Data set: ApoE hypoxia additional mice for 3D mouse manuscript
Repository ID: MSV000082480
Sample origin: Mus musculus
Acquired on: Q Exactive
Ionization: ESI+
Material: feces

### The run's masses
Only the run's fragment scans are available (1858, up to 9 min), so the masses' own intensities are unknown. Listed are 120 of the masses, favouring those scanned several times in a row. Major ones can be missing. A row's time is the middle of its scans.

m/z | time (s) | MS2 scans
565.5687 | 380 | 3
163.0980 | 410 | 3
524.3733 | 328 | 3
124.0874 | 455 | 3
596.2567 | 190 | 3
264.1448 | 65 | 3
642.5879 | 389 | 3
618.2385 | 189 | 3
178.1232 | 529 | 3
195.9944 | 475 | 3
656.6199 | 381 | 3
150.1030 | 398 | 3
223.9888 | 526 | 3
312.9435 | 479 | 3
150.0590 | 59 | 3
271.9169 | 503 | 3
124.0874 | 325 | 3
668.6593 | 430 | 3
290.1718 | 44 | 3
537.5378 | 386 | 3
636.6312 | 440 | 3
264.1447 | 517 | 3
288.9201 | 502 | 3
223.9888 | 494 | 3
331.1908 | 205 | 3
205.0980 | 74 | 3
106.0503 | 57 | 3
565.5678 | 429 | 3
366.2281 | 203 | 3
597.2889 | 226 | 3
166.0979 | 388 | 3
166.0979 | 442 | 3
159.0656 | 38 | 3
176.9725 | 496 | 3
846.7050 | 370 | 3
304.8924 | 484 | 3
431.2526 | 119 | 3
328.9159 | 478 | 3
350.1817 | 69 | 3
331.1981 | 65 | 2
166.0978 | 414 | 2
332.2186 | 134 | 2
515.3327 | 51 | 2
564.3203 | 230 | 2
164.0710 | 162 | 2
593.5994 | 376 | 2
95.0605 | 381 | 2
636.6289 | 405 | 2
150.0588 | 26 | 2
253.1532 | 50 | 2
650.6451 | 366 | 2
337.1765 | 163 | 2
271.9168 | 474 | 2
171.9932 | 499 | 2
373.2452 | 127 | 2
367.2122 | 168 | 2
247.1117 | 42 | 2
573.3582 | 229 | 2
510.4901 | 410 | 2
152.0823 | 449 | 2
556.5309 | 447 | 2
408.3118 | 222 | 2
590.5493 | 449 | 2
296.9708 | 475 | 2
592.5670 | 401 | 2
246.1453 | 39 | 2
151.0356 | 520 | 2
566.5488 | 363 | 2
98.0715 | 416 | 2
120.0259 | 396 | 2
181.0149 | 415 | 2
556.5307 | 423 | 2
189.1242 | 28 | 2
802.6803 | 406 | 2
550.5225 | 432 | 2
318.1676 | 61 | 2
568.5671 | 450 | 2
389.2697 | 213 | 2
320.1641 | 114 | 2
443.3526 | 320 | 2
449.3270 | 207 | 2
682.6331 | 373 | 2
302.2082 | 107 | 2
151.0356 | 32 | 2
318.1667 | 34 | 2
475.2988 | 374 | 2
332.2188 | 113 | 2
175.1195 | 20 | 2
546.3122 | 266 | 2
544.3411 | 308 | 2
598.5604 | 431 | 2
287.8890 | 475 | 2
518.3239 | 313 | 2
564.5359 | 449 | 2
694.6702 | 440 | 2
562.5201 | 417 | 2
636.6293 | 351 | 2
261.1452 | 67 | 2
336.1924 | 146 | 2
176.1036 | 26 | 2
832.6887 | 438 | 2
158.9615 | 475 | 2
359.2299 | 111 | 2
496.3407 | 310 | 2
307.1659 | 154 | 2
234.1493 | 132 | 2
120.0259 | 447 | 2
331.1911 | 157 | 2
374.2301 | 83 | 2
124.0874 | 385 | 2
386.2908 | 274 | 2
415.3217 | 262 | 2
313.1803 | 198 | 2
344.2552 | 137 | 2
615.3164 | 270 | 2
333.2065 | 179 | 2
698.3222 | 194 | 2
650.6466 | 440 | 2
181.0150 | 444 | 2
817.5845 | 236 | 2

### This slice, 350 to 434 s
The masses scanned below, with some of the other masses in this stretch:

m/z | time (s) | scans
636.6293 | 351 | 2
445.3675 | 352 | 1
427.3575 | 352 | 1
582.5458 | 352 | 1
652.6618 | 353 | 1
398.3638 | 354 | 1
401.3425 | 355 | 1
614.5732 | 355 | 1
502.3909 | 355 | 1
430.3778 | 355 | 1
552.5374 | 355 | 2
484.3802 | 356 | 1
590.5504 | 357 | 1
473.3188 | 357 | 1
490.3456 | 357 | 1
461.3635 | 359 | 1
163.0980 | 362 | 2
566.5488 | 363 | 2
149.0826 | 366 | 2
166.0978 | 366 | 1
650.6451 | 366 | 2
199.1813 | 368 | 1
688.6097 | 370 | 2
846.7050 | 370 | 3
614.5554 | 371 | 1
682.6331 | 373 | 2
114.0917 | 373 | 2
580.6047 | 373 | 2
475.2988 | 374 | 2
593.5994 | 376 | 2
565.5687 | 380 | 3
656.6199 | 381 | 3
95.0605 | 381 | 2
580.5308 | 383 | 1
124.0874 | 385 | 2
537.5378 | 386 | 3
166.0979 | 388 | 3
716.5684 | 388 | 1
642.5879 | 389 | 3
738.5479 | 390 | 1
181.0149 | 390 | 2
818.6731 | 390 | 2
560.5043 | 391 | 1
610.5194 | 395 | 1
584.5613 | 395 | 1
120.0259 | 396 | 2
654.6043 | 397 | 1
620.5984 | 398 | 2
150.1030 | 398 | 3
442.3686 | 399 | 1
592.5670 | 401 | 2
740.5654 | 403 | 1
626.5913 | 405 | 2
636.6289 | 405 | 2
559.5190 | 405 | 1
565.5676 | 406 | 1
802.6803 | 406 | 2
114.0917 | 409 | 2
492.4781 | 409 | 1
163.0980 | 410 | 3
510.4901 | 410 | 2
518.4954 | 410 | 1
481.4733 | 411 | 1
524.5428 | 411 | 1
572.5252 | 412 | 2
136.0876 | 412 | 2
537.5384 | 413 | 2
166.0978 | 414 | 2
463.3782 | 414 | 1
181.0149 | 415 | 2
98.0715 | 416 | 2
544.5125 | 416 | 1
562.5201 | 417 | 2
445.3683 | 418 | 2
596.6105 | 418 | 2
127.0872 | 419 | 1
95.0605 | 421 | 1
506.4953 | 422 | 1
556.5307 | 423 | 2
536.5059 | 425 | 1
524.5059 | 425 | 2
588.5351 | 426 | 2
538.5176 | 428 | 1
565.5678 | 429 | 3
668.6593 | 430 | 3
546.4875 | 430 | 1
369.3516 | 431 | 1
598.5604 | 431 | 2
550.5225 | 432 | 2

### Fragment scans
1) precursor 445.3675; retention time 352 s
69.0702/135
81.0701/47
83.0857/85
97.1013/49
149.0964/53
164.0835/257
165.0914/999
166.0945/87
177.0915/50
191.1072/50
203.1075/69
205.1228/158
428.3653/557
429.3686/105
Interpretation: Likely formula C29H48O3 ([M+H]+, ion C29H49O3+). (p = 0.88). Class: Prenol lipids.
Possible structures for C29H48O3 [M+H]+ (probability): Cc1c(C)c2c(c(C)c1O)CC(=O)C(C)(CCCC(C)CCCC(C)CCCC(C)C)O2, p=0.17 | Cc1c(C)c2c(c(C)c1O)CCC(C)(CCCC(C)CCCC(C)CCCC1(C)CO1)O2 (in silico), p=0.06 | other, p=0.77
Peaks: 69.0702 C5H9+ | 81.0701 C6H9+ | 83.0857 C6H11+ | 97.1013 C7H13+ | 149.0964 C10H13O+ | 164.0835 C10H12O2+• | 165.0914 C10H13O2+ | 177.0915 C11H13O2+ | 191.1072 C12H15O2+ | 203.1075 C13H15O2+ | 205.1228 C13H17O2+ | 428.3653 C29H48O2+•

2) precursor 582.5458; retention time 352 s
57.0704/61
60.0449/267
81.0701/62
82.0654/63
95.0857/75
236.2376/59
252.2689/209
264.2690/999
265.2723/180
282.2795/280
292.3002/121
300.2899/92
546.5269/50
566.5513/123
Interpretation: Lipid Cer 36:1;O3 (C36H71NO4, [M+H]+); chains and positions are not fixed. (p = 0.92).
Peaks: 57.0704 C4H9+ | 60.0449 C2H6NO+ | 81.0701 C6H9+ | 82.0654 C5H8N+ | 95.0857 C7H11+ | 236.2376 C16H30N+ | 252.2689 C17H34N+ | 264.2690 C18H34N+ | 282.2795 C18H36NO+ | 292.3002 C20H38N+ | 300.2899 C18H38NO2+ | 546.5269 C36H68NO2+

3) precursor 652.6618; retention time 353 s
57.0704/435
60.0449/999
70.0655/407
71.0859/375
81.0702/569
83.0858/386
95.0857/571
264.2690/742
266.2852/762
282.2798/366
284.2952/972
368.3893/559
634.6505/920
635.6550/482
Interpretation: Lipid Cer 42:0;O2 (C42H85NO3, [M+H]+); chains and positions are not fixed. (p = 0.93).
Peaks: 57.0704 C4H9+ | 60.0449 C2H6NO+ | 70.0655 C4H8N+ | 71.0859 C5H11+ | 81.0702 C6H9+ | 83.0858 C6H11+ | 95.0857 C7H11+ | 264.2690 C18H34N+ | 266.2852 C18H36N+ | 282.2798 C18H36NO+ | 284.2952 C18H38NO+ | 368.3893 C24H50NO+ | 634.6505 C42H84NO2+

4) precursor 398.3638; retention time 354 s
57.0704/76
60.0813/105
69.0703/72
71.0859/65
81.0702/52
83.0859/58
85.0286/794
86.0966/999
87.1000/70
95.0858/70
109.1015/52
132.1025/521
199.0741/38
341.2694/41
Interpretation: C24H47NO3, [M+H]+: CCCCCCCCCCCCCCCCCC(=O)NC(CC(C)C)C(=O)O or an isomer (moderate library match). Branching and double-bond position are not determined by this spectrum.
Peaks: 81.0702 C6H9+ | 83.0859 C6H11+ | 86.0966 C5H12N+ | 95.0858 C7H11+ | 109.1015 C8H13+ | 132.1025 C6H14NO2+

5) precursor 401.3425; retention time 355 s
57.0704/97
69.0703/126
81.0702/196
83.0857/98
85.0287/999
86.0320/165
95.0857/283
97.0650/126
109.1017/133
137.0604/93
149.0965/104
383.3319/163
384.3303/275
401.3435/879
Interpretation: Ion formula C27H45O2+; adduct and structure open. (p = 1.00). Class: Steroids and steroid derivatives.
Peaks: 57.0704 C4H9+ | 69.0703 C5H9+ | 81.0702 C6H9+ | 83.0857 C6H11+ | 85.0287 C4H5O2+ | 95.0857 C7H11+ | 97.0650 C6H9O+ | 109.1017 C8H13+ | 137.0604 C8H9O2+ | 149.0965 C10H13O+ | 383.3319 C27H43O+ | 401.3435 C27H45O2+ precursor

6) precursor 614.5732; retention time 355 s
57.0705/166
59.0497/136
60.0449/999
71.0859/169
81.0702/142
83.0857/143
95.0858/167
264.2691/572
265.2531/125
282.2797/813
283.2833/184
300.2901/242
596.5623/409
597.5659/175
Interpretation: Ion formula C37H76NO5+; adduct and structure open. (p = 1.00). Class: Sphingolipids.
Peaks: 57.0705 C4H9+ | 59.0497 C3H7O+ | 60.0449 C2H6NO+ | 71.0859 C5H11+ | 81.0702 C6H9+ | 83.0857 C6H11+ | 95.0858 C7H11+ | 264.2691 C18H34N+ | 265.2531 C18H33O+ | 282.2797 C18H36NO+ | 300.2901 C18H38NO2+ | 596.5623 C37H74NO4+

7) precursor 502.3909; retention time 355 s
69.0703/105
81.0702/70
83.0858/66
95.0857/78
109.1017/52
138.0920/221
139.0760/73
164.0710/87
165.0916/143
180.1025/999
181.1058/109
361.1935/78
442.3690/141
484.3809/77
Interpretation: Best ion formula, uncertain: C31H52NO4+. (p = 0.65).
Peaks: 69.0703 C5H9+ | 81.0702 C6H9+ | 83.0858 C6H11+ | 95.0857 C7H11+ | 109.1017 C8H13+ | 138.0920 C8H12NO+ | 139.0760 C8H11O2+ | 164.0710 C9H10NO2+ | 165.0916 C10H13O2+ | 180.1025 C10H14NO2+ | 442.3690 C29H48NO2+ | 484.3809 C31H50NO3+

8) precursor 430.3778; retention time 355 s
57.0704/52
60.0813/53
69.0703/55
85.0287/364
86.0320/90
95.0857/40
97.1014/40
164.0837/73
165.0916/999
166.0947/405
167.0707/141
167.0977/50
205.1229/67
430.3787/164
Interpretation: By mass alone: 85.0287 C4H5O2+, 69.0703 C5H9+, 60.0813 C3H10N+, 57.0704 C4H9+. Possible markers: 85.0287 (the acylcarnitine marker).

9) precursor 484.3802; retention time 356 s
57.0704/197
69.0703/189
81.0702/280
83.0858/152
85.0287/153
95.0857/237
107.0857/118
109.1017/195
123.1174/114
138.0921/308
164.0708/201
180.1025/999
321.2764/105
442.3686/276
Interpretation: Best ion formula, uncertain: C31H50NO3+. Another ion of the same compound would help confirm this. (p = 0.58).
Peaks: 57.0704 C4H9+ | 69.0703 C5H9+ | 81.0702 C6H9+ | 83.0858 C6H11+ | 85.0287 C4H5O2+ | 95.0857 C7H11+ | 107.0857 C8H11+ | 109.1017 C8H13+ | 123.1174 C9H15+ | 138.0921 C8H12NO+ | 164.0708 C9H10NO2+ | 180.1025 C10H14NO2+ | 442.3686 C29H48NO2+

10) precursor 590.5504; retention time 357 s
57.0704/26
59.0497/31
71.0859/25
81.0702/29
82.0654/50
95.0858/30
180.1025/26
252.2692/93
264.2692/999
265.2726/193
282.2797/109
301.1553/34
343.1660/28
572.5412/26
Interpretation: ceramide; Cer 18:1;O2/20:2; C38H71NO3; [M+H]+.
Peaks: 82.0654 C5H8N+ | 252.2692 C17H34N+ | 264.2692 C18H34N+ | 282.2797 C18H36NO+

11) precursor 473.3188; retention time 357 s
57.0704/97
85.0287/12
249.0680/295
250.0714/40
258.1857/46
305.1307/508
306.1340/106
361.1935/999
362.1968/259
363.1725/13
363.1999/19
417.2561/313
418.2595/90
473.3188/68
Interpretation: Likely formula C29H45O3P ([M+H]+, ion C29H46O3P+). (p = 0.94).
Possible structures for C29H45O3P [M+H]+ (probability): CC(C)(C)c1ccc(OP(C)(=O)Oc2ccc(C(C)(C)C)cc2C(C)(C)C)c(C(C)(C)C)c1, p=0.25 | bis(2,4-ditert-butylphenyl) methyl phosphite, COP(Oc1ccc(C(C)(C)C)cc1C(C)(C)C)Oc1ccc(C(C)(C)C)cc1C(C)(C)C, p=0.14 | Cc1cc(C(C)(C)C)c(OP(O)Oc2ccc(C(C)(C)C)cc2C(C)(C)C)c(C(C)(C)C)c1, p=0.11 | other, p=0.50
Peaks: 57.0704 C4H9+ | 249.0680 C13H14O3P+ | 305.1307 C17H22O3P+ | 361.1935 C21H30O3P+ | 417.2561 C25H38O3P+ | 473.3188 C29H46O3P+ precursor

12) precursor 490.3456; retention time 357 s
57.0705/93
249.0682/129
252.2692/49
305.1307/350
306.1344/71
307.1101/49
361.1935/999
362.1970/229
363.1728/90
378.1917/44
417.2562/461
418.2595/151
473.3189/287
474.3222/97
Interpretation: Appears at about the same time as scan 11, and the two masses fit one molecule, C29H45O3P, as [M+H]+ there and [M+NH4]+ here. The ion is then C29H49NO3P+.
Peaks: 57.0705 C4H9+ | 249.0682 C13H14O3P+ | 252.2692 C17H34N+ | 305.1307 C17H22O3P+ | 361.1935 C21H30O3P+ | 417.2562 C25H38O3P+ | 473.3189 C29H46O3P+

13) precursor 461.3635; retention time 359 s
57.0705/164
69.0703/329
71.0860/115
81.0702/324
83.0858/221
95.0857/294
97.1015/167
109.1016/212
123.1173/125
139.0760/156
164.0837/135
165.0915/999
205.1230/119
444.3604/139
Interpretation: Ion formula C29H49O4+; adduct and structure open. (p = 1.00). Class: Prenol lipids.
Peaks: 57.0705 C4H9+ | 69.0703 C5H9+ | 71.0860 C5H11+ | 81.0702 C6H9+ | 83.0858 C6H11+ | 95.0857 C7H11+ | 97.1015 C7H13+ | 109.1016 C8H13+ | 123.1173 C9H15+ | 139.0760 C8H11O2+ | 164.0837 C10H12O2+• | 165.0915 C10H13O2+ | 205.1230 C13H17O2+ | 444.3604 C29H48O3+•

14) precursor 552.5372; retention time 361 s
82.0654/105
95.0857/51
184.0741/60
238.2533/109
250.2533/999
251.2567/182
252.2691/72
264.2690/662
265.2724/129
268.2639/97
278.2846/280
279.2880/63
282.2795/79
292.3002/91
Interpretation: ceramide; Cer 35:1;O2; C35H69NO3; [M+H]+.
Peaks: 82.0654 C5H8N+ | 95.0857 C7H11+ | 238.2533 C16H32N+ | 250.2533 C17H32N+ | 252.2691 C17H34N+ | 264.2690 C18H34N+ | 268.2639 C17H34NO+ | 278.2846 C19H36N+ | 282.2795 C18H36NO+ | 292.3002 C20H38N+

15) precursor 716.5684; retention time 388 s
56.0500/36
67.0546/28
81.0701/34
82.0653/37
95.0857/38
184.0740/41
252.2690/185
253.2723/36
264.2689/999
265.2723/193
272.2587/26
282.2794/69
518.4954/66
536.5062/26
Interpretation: Probably HexCer 34:1;O3, C40H77NO9, as [M+H]+. (p = 0.73).
Peaks: 252.2690 C17H34N+ | 264.2689 C18H34N+ | 282.2794 C18H36NO+ | 518.4954 C34H64NO2+

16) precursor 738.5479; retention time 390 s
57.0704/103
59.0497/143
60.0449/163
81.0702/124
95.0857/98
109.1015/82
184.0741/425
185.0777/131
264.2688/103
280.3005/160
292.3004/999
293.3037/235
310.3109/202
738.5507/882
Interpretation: Comes out with scan 15, and the two masses fit one molecule, C40H77NO9, as [M+H]+ there and [M+Na]+ here. From this scan alone: By mass alone: 109.1015 C8H13+, 95.0857 C7H11+, 81.0702 C6H9+, 60.0449 C2H6NO+, 59.0497 C3H7O+, 57.0704 C4H9+.

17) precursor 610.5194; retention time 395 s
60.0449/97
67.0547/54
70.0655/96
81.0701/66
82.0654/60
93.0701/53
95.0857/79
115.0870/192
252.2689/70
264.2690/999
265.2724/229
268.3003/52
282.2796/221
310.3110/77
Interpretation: Best ion formula, uncertain: C40H68NO3+. (p = 0.55).
Peaks: 60.0449 C2H6NO+ | 67.0547 C5H7+ | 70.0655 C4H8N+ | 81.0701 C6H9+ | 82.0654 C5H8N+ | 93.0701 C7H9+ | 95.0857 C7H11+ | 252.2689 C17H34N+ | 264.2690 C18H34N+ | 268.3003 C18H38N+ | 282.2796 C18H36NO+ | 310.3110 C20H40NO+

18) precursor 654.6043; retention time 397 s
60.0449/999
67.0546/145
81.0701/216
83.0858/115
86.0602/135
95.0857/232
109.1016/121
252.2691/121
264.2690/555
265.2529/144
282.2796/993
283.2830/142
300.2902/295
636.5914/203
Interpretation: Tentatively the lipid Cer 40:1;O4 (C40H79NO5, [M+H]+). (p = 0.51).
Peaks: 60.0449 C2H6NO+ | 67.0546 C5H7+ | 81.0701 C6H9+ | 83.0858 C6H11+ | 86.0602 C4H8NO+ | 95.0857 C7H11+ | 109.1016 C8H13+ | 252.2691 C17H34N+ | 264.2690 C18H34N+ | 265.2529 C18H33O+ | 282.2796 C18H36NO+ | 300.2902 C18H38NO2+

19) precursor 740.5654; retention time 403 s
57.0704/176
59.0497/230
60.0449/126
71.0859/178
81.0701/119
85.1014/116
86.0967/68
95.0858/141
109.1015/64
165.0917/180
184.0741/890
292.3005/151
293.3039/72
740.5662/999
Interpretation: By mass alone: 109.1015 C8H13+, 95.0858 C7H11+, 86.0967 C5H12N+, 85.1014 C6H13+, 81.0701 C6H9+, 71.0859 C5H11+, 60.0449 C2H6NO+, 59.0497 C3H7O+, 57.0704 C4H9+.

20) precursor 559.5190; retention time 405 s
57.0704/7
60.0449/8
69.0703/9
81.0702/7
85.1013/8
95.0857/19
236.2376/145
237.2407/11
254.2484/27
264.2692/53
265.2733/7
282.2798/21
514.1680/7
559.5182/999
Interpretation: Tentatively N-[2-(hexadecanoylamino)ethyl]hexadecanamide, CCCCCCCCCCCCCCCC(=O)NCCNC(=O)CCCCCCCCCCCCCCC or a related isomer (C34H68N2O2, [M+Na]+). (p = 0.62). Class: Fatty Acyls. Another ion of the same compound would help confirm this.
Peaks: 57.0704 C4H9+ | 60.0449 C2H6NO+ | 69.0703 C5H9+ | 81.0702 C6H9+ | 85.1013 C6H13+ | 95.0857 C7H11+ | 236.2376 C16H30N+ | 254.2484 C16H32NO+ | 264.2692 C18H34N+ | 282.2798 C18H36NO+ | 559.5182 C34H68N2NaO2+ precursor

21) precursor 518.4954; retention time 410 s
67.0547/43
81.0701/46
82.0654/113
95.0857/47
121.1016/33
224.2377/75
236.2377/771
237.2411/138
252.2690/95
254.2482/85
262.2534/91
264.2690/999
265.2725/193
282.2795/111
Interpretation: ceramide; Cer 34:2;O2; C34H65NO3; [M+H-H2O]+.
Peaks: 67.0547 C5H7+ | 81.0701 C6H9+ | 82.0654 C5H8N+ | 95.0857 C7H11+ | 224.2377 C15H30N+ | 236.2377 C16H30N+ | 252.2690 C17H34N+ | 254.2482 C16H32NO+ | 262.2534 C18H32N+ | 264.2690 C18H34N+ | 282.2795 C18H36NO+

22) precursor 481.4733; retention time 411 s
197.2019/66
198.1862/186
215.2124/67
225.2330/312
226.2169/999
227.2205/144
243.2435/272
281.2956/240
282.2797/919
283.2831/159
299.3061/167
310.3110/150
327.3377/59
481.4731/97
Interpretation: Likely formula C30H60N2O2 ([M+H]+, ion C30H61N2O2+). (p = 0.96).
Possible structures for C30H60N2O2 [M+H]+ (probability): CCCCCCCCCCCCCCCC(=O)NCCNC(=O)CCCCCCCCCCC (in silico), p=0.18 | other, p=0.82
Peaks: 197.2019 C12H25N2+ | 198.1862 C12H24NO+ | 215.2124 C12H27N2O+ | 225.2330 C14H29N2+ | 226.2169 C14H28NO+ | 243.2435 C14H31N2O+ | 281.2956 C18H37N2+ | 282.2797 C18H36NO+ | 299.3061 C18H39N2O+ | 310.3110 C20H40NO+ | 327.3377 C20H43N2O+ | 481.4731 C30H61N2O2+ precursor

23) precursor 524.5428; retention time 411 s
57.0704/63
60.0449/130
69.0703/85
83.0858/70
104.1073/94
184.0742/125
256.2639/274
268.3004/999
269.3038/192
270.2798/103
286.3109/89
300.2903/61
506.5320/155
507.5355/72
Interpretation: Likely formula C34H69NO2 ([M+H]+, ion C34H70NO2+). (p = 0.93).
Possible structures for C34H69NO2 [M+H]+ (probability): N-[(2S,3R)-3-hydroxyoctadecan-2-yl]hexadecanamide, CCCCCCCCCCCCCCCC(=O)NC(C)C(O)CCCCCCCCCCCCCCC, p=0.28 | other, p=0.72
Peaks: 57.0704 C4H9+ | 60.0449 C2H6NO+ | 69.0703 C5H9+ | 83.0858 C6H11+ | 104.1073 C5H14NO+ | 256.2639 C16H34NO+ | 268.3004 C18H38N+ | 270.2798 C17H36NO+ | 286.3109 C18H40NO+ | 300.2903 C18H38NO2+ | 506.5320 C34H68NO+

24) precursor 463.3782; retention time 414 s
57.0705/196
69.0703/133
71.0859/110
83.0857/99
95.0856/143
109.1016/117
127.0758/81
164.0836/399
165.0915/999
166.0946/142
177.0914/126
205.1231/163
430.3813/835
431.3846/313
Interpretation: Best ion formula, uncertain: C29H51O4+. Another ion of the same compound would help confirm this. (p = 0.74).
Peaks: 57.0705 C4H9+ | 69.0703 C5H9+ | 71.0859 C5H11+ | 83.0857 C6H11+ | 95.0856 C7H11+ | 109.1016 C8H13+ | 127.0758 C7H11O2+ | 164.0836 C10H12O2+• | 165.0915 C10H13O2+ | 177.0914 C11H13O2+ | 205.1231 C13H17O2+

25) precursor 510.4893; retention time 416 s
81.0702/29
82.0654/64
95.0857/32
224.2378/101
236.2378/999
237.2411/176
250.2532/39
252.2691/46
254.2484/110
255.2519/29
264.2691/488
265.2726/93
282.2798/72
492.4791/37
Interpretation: Lipid: Cer 32:1;O2 (C32H63NO3, [M+H]+).
Peaks: 82.0654 C5H8N+ | 224.2378 C15H30N+ | 236.2378 C16H30N+ | 252.2691 C17H34N+ | 254.2484 C16H32NO+ | 264.2691 C18H34N+ | 282.2798 C18H36NO+

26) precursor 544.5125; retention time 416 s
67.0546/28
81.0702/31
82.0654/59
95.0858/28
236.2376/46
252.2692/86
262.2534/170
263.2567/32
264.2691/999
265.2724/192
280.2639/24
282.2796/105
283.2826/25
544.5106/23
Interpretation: The fragments point to ceramide: Cer 18:1;O2/18:2, C36H67NO3, [M+H-H2O]+.
Peaks: 82.0654 C5H8N+ | 236.2376 C16H30N+ | 252.2692 C17H34N+ | 262.2534 C18H32N+ | 264.2691 C18H34N+ | 282.2796 C18H36NO+ | 544.5106 C36H66NO2+ precursor

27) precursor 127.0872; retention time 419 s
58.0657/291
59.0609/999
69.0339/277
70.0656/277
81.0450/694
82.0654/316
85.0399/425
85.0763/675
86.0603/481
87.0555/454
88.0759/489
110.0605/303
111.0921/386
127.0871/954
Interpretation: Ion formula C6H11N2O+; adduct and structure open. (p = 0.97).
Peaks: 58.0657 C3H8N+ | 59.0609 C2H7N2+ | 69.0339 C4H5O+ | 70.0656 C4H8N+ | 81.0450 C4H5N2+ | 82.0654 C5H8N+ | 85.0399 C3H5N2O+ | 85.0763 C4H9N2+ | 86.0603 C4H8NO+ | 87.0555 C3H7N2O+ | 88.0759 C4H10NO+ | 110.0605 C6H8NO+ | 127.0871 C6H11N2O+ precursor

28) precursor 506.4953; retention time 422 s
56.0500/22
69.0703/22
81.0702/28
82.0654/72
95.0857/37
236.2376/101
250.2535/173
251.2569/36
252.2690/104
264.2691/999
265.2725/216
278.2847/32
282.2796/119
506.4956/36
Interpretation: Cer 18:1;O2/15:0, C33H65NO3, [M+H-H2O]+; ceramide by its class-specific fragments. Double-bond positions are not determined.
Peaks: 82.0654 C5H8N+ | 236.2376 C16H30N+ | 250.2535 C17H32N+ | 252.2690 C17H34N+ | 264.2691 C18H34N+ | 282.2796 C18H36NO+ | 506.4956 C33H64NO2+ precursor

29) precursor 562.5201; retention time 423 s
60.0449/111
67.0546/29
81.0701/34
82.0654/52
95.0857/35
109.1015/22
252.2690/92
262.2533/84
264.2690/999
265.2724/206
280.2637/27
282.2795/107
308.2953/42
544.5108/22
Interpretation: ceramide; Cer 18:1;O2/18:2; C36H67NO3; [M+H]+.
Peaks: 60.0449 C2H6NO+ | 82.0654 C5H8N+ | 252.2690 C17H34N+ | 262.2533 C18H32N+ | 264.2690 C18H34N+ | 282.2795 C18H36NO+ | 308.2953 C20H38NO+

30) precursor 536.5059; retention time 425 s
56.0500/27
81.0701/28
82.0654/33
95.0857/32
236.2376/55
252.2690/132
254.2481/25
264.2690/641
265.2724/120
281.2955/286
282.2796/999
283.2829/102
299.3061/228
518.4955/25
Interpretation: [M+H]+ of Cer 18:1;O2/16:1, C34H65NO3 (rule-based lipid annotation). Double-bond positions are not determined.
Peaks: 236.2376 C16H30N+ | 252.2690 C17H34N+ | 264.2690 C18H34N+ | 282.2796 C18H36NO+

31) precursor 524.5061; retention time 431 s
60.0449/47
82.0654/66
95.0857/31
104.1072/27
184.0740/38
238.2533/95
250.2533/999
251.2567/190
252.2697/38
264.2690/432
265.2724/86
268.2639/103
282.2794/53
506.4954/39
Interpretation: Appears at about the same time as scan 28, and the two masses fit one molecule, C33H65NO3, as [M+H-H2O]+ there and [M+H]+ here. Lipid: Cer 33:1;O2 (C33H65NO3, [M+H]+). Sum composition; the individual chains are not resolved.
Peaks: 60.0449 C2H6NO+ | 82.0654 C5H8N+ | 238.2533 C16H32N+ | 250.2533 C17H32N+ | 264.2690 C18H34N+ | 268.2639 C17H34NO+ | 282.2794 C18H36NO+

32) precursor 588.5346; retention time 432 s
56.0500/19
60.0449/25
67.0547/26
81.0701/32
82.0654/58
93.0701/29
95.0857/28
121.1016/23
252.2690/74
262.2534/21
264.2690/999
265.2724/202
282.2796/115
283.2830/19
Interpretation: Likely formula C38H69NO3 ([M+H]+, ion C38H70NO3+). (p = 0.99). Class: Sphingolipids.
Peaks: 82.0654 C5H8N+ | 252.2690 C17H34N+ | 264.2690 C18H34N+ | 282.2796 C18H36NO+

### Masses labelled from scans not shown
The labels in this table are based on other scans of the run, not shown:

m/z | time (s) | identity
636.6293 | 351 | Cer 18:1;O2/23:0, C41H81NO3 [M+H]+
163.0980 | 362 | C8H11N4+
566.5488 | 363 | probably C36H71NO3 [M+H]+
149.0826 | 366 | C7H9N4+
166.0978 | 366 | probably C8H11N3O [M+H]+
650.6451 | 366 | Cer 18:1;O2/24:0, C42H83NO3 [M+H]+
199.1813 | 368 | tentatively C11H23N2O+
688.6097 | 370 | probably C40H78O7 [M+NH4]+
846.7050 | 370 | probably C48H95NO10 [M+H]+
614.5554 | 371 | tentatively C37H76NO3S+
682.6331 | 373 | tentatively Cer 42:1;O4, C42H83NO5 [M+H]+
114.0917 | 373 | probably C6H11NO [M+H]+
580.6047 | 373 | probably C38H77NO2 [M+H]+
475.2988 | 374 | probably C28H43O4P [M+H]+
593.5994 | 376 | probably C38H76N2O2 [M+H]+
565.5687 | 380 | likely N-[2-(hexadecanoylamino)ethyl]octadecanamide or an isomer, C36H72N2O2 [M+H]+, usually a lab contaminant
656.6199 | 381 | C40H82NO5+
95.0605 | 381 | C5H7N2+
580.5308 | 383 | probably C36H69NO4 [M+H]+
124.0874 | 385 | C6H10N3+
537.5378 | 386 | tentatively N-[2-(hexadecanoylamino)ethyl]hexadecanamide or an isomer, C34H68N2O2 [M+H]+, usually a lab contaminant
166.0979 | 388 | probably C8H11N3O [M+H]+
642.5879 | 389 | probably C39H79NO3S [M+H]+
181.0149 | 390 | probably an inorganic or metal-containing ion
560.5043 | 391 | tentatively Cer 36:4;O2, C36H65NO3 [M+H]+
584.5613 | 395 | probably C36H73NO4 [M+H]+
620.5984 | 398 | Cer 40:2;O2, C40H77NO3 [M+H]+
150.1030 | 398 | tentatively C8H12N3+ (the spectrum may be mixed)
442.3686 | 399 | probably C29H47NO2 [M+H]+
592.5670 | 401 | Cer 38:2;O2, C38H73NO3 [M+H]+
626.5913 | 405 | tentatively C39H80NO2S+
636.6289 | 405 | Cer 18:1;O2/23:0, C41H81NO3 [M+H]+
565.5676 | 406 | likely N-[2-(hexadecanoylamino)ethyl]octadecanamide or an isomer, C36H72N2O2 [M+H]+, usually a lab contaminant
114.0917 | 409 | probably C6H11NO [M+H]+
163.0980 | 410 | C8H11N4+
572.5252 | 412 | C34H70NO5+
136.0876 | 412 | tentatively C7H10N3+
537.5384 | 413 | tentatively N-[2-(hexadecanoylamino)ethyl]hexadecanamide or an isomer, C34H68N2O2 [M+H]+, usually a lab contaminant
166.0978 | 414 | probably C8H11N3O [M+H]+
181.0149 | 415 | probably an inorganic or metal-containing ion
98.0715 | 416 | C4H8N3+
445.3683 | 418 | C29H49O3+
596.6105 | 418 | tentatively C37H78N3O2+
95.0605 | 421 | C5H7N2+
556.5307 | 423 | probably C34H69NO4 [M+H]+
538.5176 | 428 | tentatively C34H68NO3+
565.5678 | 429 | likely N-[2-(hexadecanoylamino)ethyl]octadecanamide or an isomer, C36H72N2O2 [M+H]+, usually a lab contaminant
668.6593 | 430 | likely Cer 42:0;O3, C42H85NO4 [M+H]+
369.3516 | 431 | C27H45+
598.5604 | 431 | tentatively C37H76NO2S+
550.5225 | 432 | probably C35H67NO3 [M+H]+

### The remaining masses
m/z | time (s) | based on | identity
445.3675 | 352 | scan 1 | probably C29H48O3 [M+H]+
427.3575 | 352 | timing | probably [M+H-H2O]+ of the molecule that gives 445.3675 (C29H48O3)
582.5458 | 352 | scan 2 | Cer 36:1;O3, C36H71NO4 [M+H]+
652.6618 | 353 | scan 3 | Cer 42:0;O2, C42H85NO3 [M+H]+
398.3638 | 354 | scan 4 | tentatively CCCCCCCCCCCCCCCCCC(=O)NC(CC(C)C)C(=O)O or an isomer, C24H47NO3 [M+H]+
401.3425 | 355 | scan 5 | C27H45O2+
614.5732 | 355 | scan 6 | C37H76NO5+
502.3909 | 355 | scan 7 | tentatively C31H52NO4+
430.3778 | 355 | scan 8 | unknown
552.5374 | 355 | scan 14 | Cer 35:1;O2, C35H69NO3 [M+H]+
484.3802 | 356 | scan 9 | tentatively C31H50NO3+
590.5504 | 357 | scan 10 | Cer 18:1;O2/20:2, C38H71NO3 [M+H]+
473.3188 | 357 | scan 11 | probably C29H45O3P [M+H]+
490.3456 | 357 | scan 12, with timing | probably [M+NH4]+ of the molecule that gives 473.3188 (C29H45O3P)
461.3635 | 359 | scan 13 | C29H49O4+
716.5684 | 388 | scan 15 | likely HexCer 34:1;O3, C40H77NO9 [M+H]+
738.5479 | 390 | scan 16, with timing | probably [M+Na]+ of the molecule that gives 716.5684 (likely HexCer 34:1;O3)
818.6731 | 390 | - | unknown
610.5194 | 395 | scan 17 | tentatively C40H68NO3+
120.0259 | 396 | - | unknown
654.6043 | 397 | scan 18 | tentatively Cer 40:1;O4, C40H79NO5 [M+H]+
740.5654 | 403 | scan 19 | unknown
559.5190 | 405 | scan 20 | tentatively N-[2-(hexadecanoylamino)ethyl]hexadecanamide or an isomer, C34H68N2O2 [M+Na]+, usually a lab contaminant
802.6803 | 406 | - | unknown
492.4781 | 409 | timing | probably [M+H-H2O]+ of the molecule that gives 510.4901 (Cer 32:1;O2)
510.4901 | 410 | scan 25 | Cer 32:1;O2, C32H63NO3 [M+H]+
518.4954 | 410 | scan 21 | Cer 34:2;O2, C34H65NO3 [M+H-H2O]+
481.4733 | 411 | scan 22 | probably C30H60N2O2 [M+H]+
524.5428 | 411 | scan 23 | probably C34H69NO2 [M+H]+
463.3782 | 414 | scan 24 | tentatively C29H51O4+
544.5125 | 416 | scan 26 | Cer 18:1;O2/18:2, C36H67NO3 [M+H-H2O]+
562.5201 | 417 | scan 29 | Cer 18:1;O2/18:2, C36H67NO3 [M+H]+
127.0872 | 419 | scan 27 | C6H11N2O+
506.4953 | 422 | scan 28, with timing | probably [M+H-H2O]+ of the molecule that gives 524.5059 (Cer 33:1;O2)
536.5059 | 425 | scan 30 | Cer 18:1;O2/16:1, C34H65NO3 [M+H]+
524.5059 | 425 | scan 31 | Cer 33:1;O2, C33H65NO3 [M+H]+
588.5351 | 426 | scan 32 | probably C38H69NO3 [M+H]+
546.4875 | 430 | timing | probably [M+Na]+ of the molecule that gives 524.5059 (Cer 33:1;O2)

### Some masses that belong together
- At 352 s, 2 masses probably come from one molecule, C29H48O3: 445.3675 [M+H]+ and 427.3575 [M+H-H2O]+.
- At 357 s, 2 masses probably come from one molecule, C29H45O3P: 473.3188 [M+H]+ and 490.3456 [M+NH4]+.
- At 388 s, 2 masses probably come from one molecule, likely HexCer 34:1;O3 (C40H77NO9): 716.5684 [M+H]+ and 738.5479 [M+Na]+.
- At 410 s, 2 masses probably come from one molecule, Cer 32:1;O2 (C32H63NO3): 510.4901 [M+H]+ and 492.4781 [M+H-H2O]+.
- At 425 s, 3 masses probably come from one molecule, Cer 33:1;O2 (C33H65NO3): 524.5059 [M+H]+, 546.4875 [M+Na]+ and 506.4953 [M+H-H2O]+.